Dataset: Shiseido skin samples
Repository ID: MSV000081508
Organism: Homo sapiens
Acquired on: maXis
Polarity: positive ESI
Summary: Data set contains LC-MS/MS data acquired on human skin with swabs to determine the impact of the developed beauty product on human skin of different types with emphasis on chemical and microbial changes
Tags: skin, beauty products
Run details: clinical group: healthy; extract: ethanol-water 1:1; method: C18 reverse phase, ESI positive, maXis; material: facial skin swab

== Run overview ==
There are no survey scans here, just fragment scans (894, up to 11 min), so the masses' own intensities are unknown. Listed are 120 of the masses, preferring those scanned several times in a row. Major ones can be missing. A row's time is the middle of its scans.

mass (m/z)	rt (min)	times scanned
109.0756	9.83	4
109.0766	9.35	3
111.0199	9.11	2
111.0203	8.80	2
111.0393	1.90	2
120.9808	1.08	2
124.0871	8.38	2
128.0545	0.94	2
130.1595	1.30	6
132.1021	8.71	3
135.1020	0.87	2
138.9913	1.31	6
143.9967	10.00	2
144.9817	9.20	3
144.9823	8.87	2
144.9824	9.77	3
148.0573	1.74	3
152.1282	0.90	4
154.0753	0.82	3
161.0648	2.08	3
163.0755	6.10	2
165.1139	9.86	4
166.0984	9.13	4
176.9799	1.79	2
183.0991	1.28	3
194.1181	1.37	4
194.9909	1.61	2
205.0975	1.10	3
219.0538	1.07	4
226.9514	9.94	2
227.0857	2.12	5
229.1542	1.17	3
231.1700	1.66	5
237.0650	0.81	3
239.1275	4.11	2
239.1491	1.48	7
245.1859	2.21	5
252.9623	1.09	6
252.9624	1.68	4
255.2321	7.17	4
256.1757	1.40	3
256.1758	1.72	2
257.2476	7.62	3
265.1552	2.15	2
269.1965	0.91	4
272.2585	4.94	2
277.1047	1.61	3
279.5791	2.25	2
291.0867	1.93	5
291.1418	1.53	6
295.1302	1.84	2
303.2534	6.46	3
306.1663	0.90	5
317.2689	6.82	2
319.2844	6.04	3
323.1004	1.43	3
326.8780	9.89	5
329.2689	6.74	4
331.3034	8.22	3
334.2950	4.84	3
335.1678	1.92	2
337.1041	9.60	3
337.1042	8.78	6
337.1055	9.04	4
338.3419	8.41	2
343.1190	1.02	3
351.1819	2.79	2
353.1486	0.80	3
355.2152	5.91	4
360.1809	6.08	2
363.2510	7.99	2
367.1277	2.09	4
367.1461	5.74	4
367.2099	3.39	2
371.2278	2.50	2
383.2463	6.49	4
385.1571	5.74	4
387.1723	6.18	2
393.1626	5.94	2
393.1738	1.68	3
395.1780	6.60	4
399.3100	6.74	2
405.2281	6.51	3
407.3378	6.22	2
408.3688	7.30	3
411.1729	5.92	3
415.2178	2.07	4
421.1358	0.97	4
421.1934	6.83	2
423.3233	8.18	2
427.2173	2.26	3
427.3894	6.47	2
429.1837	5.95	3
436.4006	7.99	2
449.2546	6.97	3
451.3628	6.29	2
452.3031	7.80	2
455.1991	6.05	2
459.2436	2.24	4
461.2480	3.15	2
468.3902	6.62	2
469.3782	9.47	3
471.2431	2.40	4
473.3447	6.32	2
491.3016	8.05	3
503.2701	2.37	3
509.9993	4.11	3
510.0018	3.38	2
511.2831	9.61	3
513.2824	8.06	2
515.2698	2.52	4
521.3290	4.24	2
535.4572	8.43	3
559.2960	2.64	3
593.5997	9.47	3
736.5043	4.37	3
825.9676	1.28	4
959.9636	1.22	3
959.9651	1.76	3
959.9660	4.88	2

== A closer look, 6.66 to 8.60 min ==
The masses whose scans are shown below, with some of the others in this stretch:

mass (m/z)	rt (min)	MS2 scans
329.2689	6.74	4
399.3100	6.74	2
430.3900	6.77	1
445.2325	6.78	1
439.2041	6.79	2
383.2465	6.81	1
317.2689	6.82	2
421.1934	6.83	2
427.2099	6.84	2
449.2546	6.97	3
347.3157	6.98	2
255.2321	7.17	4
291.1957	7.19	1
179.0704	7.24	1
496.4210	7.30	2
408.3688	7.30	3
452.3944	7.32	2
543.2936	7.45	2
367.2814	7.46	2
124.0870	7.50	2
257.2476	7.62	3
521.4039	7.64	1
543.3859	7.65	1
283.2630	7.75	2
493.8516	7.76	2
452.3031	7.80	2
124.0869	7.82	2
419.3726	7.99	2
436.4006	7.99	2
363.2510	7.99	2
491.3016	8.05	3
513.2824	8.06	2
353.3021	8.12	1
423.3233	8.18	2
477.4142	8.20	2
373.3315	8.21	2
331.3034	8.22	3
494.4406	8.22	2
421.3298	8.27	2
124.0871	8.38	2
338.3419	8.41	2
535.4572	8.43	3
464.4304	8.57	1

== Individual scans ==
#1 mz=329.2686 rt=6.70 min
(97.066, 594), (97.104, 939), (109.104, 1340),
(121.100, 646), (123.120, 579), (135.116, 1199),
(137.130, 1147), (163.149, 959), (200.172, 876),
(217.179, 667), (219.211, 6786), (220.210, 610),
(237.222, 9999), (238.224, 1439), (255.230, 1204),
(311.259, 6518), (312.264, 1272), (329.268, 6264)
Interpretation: The ion is C19H37O4+.
Peak assignments: 97.066 = C6H9O+ | 121.100 = C9H13+ | 135.116 = C10H15+ | 163.149 = C12H19+ | 217.179 = C12H25O3+ | 219.211 = C16H27+ | 237.222 = C16H29O+ | 255.230 = C16H31O2+ | 311.259 = C19H35O3+ | 329.268 = C19H37O4+ precursor

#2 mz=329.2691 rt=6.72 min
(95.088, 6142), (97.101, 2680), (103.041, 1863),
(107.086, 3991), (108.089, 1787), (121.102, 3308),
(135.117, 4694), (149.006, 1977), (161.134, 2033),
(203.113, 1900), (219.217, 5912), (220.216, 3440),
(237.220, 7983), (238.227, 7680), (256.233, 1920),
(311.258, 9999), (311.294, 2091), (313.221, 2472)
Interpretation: A weak lead: MG 16:1, C19H36O4, [M+H]+.
Peak assignments: 97.101 = C7H13+ | 107.086 = C8H11+ | 121.102 = C9H13+ | 135.117 = C10H15+ | 161.134 = C12H17+ | 237.220 = C16H29O+ | 311.258 = C19H35O3+

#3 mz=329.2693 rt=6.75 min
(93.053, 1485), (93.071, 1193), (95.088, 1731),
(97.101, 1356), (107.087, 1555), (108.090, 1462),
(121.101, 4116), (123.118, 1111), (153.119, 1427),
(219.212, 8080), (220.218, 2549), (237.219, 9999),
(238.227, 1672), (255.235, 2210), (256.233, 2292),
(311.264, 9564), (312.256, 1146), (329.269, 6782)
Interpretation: Probably MG 16:1, C19H36O4, as [M+H]+.
Peak assignments: 93.053 = C3H9O3+ | 93.071 = C7H9+ | 97.101 = C7H13+ | 107.087 = C8H11+ | 121.101 = C9H13+ | 123.118 = C9H15+ | 219.212 = C16H27+ | 237.219 = C16H29O+ | 255.235 = C16H31O2+ | 329.269 = C19H37O4+ precursor

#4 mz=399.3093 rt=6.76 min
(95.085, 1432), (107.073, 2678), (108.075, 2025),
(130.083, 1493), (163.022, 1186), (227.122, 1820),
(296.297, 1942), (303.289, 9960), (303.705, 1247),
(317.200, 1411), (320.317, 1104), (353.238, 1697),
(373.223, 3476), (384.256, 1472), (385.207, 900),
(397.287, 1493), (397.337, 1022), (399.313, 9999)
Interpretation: Ion formula probably C21H44NaO5+. Another ion of the same compound would help confirm this.

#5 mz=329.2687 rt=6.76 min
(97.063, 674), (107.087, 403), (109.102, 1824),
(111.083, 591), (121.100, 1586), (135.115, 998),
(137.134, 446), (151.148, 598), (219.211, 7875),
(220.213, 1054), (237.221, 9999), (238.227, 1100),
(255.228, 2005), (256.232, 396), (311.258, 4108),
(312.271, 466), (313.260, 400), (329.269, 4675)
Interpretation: Probably MG 16:1, C19H36O4, as [M+H]+.
Peak assignments: 97.063 = C6H9O+ | 107.087 = C8H11+ | 109.102 = C8H13+ | 121.100 = C9H13+ | 137.134 = C10H17+ | 151.148 = C11H19+ | 219.211 = C16H27+ | 237.221 = C16H29O+ | 311.258 = C19H35O3+ | 329.269 = C19H37O4+ precursor

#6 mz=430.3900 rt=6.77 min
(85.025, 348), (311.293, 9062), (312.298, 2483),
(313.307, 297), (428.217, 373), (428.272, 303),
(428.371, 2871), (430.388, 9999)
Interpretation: Ion formula probably C25H52NO4+.
Peak assignments: 311.293 = C20H39O2+ | 430.388 = C25H52NO4+ precursor
Chance of each structure for C25H52NO4 [M]+: bis(2-hydroxyethyl)-methyl-(2-octadecanoyloxyethyl)azanium, CCCCCCCCCCCCCCCCCC(=O)OCC[N+](C)(CCO)CCO 0.21 | other 0.79

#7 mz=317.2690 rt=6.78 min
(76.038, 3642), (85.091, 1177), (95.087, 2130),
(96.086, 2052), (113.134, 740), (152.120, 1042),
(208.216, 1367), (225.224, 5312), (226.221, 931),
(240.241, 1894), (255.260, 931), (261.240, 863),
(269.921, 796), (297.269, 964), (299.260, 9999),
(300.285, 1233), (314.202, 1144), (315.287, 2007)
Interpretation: Ion C18H37O4+, likely [M+H]+ of C18H36O4; structure open. Class: Glycerolipids.
Peak assignments: 95.087 = C7H11+ | 113.134 = C8H17+ | 225.224 = C15H29O+ | 261.240 = C15H33O3+ | 299.260 = C18H35O3+

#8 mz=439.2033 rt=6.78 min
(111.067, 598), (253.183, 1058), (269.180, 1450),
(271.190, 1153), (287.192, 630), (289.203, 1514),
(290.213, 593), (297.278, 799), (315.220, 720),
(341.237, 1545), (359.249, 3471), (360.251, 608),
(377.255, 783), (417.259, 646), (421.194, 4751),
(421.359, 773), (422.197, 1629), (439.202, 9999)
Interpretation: Neutral losses: H2O to 421.194, SO3 to 359.249.

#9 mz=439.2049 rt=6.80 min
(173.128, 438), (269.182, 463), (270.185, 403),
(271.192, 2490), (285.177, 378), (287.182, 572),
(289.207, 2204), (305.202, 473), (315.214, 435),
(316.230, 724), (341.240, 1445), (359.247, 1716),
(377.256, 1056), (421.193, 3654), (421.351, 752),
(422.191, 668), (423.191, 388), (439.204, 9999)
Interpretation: Tentative formulas, best first: C25H31N2O3S+, score 0.22. Neutral losses: H2O to 421.193, SO3 to 359.247.

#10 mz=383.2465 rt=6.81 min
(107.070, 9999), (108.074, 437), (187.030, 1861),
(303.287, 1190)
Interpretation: Ion C18H39O6S+, likely [M+H]+ of C18H38O6S; structure open. Another ion of the same compound would help confirm this.
Peak assignments: 107.070 = C4H11O3+ | 303.287 = C18H39O3+

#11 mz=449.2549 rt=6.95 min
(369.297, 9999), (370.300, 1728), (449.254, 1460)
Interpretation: [M+Na]+ of C20H42O7S; probably 2-[2-(2-tetradecoxyethoxy)ethoxy]ethyl hydrogen sulfate, CCCCCCCCCCCCCCOCCOCCOCCOS(=O)(=O)O or a near isomer. Class: Organic sulfuric acids and derivatives.
Peak assignments: 369.297 = C20H42NaO4+ | 449.254 = C20H42NaO7S+ precursor

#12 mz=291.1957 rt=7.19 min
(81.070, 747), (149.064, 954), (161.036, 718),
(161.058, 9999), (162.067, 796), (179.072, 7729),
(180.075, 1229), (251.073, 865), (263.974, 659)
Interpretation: C18H26O3, seen as [M+H]+; assigned to Octinoxate, CCCCC(CC)COC(=O)C=Cc1ccc(OC)cc1. Class: Cinnamic acids and derivatives.
Peak assignments: 81.070 = C6H9+ | 161.058 = C10H9O2+ (piece *C(=O)C=Cc1ccc(OC)cc1) | 179.072 = C10H11O3+ (piece *OC(=O)C=Cc1ccc(OC)cc1)
Chance of each structure for C18H26O3 [M+H]+: Octinoxate, CCCCC(CC)COC(=O)C=Cc1ccc(OC)cc1 0.97 | other 0.03

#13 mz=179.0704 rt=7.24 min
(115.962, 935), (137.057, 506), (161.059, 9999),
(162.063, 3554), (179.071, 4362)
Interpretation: The ion is C10H11O3+. May be an in-source fragment.
Peak assignments: 161.059 = C10H9O2+ | 179.071 = C10H11O3+ precursor

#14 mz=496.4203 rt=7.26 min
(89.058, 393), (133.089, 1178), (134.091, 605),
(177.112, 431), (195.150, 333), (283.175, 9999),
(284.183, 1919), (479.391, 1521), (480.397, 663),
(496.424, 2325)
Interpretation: Ion C26H58NO7+, likely [M+NH4]+ of C26H54O7; structure open.
Peak assignments: 283.175 = C12H27O7+ | 479.391 = C26H55O7+ | 496.424 = C26H58NO7+ precursor
Chance of each structure for C26H54O7 [M+NH4]+: 3,6,9,12,15,18-Hexaoxadotriacontan-1-ol, CCCCCCCCCCCCCCOCCOCCOCCOCCOCCOCCO 0.28 | CCCCCCCCCCCCC(C)OCCOCCOCCOCCOCCOCCO (in silico) 0.05 | other 0.67

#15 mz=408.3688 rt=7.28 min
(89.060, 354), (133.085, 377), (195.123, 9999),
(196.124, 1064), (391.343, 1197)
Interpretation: Ion C22H50NO5+, likely [M+NH4]+ of C22H46O5; structure open. Class: Organooxygen compounds.
Peak assignments: 195.123 = C8H19O5+ | 391.343 = C22H47O5+
Chance of each structure for C22H46O5 [M+NH4]+: 2-[2-[2-(2-tetradecoxyethoxy)ethoxy]ethoxy]ethanol, CCCCCCCCCCCCCCOCCOCCOCCOCCO 0.50 | other 0.50

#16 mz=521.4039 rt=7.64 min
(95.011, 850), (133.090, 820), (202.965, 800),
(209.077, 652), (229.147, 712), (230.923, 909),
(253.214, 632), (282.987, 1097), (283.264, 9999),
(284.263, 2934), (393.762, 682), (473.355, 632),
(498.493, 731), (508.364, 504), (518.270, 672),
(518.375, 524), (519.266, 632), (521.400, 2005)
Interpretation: Ion formula probably C28H57O8+.
Peak assignments: 253.214 = C16H29O2+ | 283.264 = C18H35O2+ | 521.400 = C28H57O8+ precursor
Chance of each structure for C28H56O8 [M+H]+: CCCCCCCCCCCCCCCC(=O)OCCOCCOCCOCCOCCOCCO 0.08 | CCCCCCCC(OC(O)COCCOCCOCCOCCOCCO)=C(C)CCCCCC 0.04 | other 0.88

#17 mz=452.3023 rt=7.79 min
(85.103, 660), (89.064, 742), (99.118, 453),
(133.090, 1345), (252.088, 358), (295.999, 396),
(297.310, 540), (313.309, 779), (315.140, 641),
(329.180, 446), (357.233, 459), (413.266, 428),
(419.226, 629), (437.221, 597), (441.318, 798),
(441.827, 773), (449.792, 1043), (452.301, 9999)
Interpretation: Fragments with one fitting formula: 99.118 C7H15+, 85.103 C6H13+.

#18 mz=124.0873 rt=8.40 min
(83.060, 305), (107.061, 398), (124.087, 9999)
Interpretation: The ion is C6H10N3+.
Peak assignments: 83.060 = C4H7N2+ | 107.061 = C6H7N2+ | 124.087 = C6H10N3+ precursor

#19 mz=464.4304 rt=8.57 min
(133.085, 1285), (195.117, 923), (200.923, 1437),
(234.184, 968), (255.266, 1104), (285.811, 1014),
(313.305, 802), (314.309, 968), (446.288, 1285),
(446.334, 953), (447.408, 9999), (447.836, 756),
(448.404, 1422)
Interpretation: Ion formula probably C26H58NO5+.
Peak assignments: 255.266 = C17H35O+ | 447.408 = C26H55O5+ | 448.404 = C25H54NO5+
Chance of each structure for C26H54O5 [M+NH4]+: 2-[2-[2-(2-octadecoxyethoxy)ethoxy]ethoxy]ethanol, CCCCCCCCCCCCCCCCCCOCCOCCOCCOCCO 0.46 | other 0.54

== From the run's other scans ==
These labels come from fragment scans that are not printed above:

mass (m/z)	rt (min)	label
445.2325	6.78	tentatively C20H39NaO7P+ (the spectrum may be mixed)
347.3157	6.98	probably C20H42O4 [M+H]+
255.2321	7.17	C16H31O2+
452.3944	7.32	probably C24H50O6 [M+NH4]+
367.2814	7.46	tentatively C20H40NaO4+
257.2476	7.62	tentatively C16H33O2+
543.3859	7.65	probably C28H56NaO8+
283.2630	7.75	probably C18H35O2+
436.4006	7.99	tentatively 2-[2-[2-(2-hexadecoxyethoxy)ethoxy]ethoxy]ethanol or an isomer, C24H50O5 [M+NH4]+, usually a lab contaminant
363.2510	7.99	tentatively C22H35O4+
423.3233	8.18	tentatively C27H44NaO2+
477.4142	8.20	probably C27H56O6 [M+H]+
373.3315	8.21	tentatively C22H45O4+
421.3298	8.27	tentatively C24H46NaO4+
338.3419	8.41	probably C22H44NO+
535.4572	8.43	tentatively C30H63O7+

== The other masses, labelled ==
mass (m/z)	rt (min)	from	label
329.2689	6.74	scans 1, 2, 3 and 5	likely MG 16:1, C19H36O4 [M+H]+
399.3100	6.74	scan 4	tentatively C21H44NaO5+, in a PEG-type series, so probably a contaminant
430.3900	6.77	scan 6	tentatively C25H52NO4+
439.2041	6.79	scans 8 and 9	not assigned
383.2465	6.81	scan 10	probably C18H38O6S [M+H]+
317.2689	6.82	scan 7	probably C18H36O4 [M+H]+
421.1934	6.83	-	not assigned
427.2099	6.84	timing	probably [M+2Na-H]+ of the molecule that gives 383.2465 (C18H38O6S)
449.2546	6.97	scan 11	likely 2-[2-(2-tetradecoxyethoxy)ethoxy]ethyl hydrogen sulfate or an isomer, C20H42O7S [M+Na]+, usually a lab contaminant
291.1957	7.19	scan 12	Octinoxate, C18H26O3 [M+H]+, usually a lab contaminant
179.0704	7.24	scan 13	C10H11O3+
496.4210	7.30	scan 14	probably C26H54O7 [M+NH4]+
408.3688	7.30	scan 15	probably C22H46O5 [M+NH4]+
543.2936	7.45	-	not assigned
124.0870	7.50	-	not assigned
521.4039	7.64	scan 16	tentatively C28H57O8+
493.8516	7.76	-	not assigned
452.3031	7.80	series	likely a PEG-type polymer or detergent, in a series 44.026 Da apart in neutral mass
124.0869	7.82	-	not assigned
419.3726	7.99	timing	probably [M+H]+ of the molecule that gives 436.4006 (C24H50O5), usually a lab contaminant
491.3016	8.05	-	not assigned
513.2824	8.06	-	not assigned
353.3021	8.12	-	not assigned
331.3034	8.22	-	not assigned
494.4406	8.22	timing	probably [M+NH4]+ of the molecule that gives 477.4142 (C27H56O6)
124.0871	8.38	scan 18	C6H10N3+
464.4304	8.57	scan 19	tentatively C26H58NO5+

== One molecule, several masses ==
- At 6.81 min, 2 masses probably come from one molecule, C18H38O6S: 383.2465 [M+H]+ and 427.2099 [M+2Na-H]+.
- At 7.99 min, 2 masses probably come from one molecule, tentatively 2-[2-[2-(2-hexadecoxyethoxy)ethoxy]ethoxy]ethanol or an isomer (C24H50O5), usually a lab contaminant: 436.4006 [M+NH4]+ and 419.3726 [M+H]+.
- At 8.20 min, 2 masses probably come from one molecule, C27H56O6: 477.4142 [M+H]+ and 494.4406 [M+NH4]+.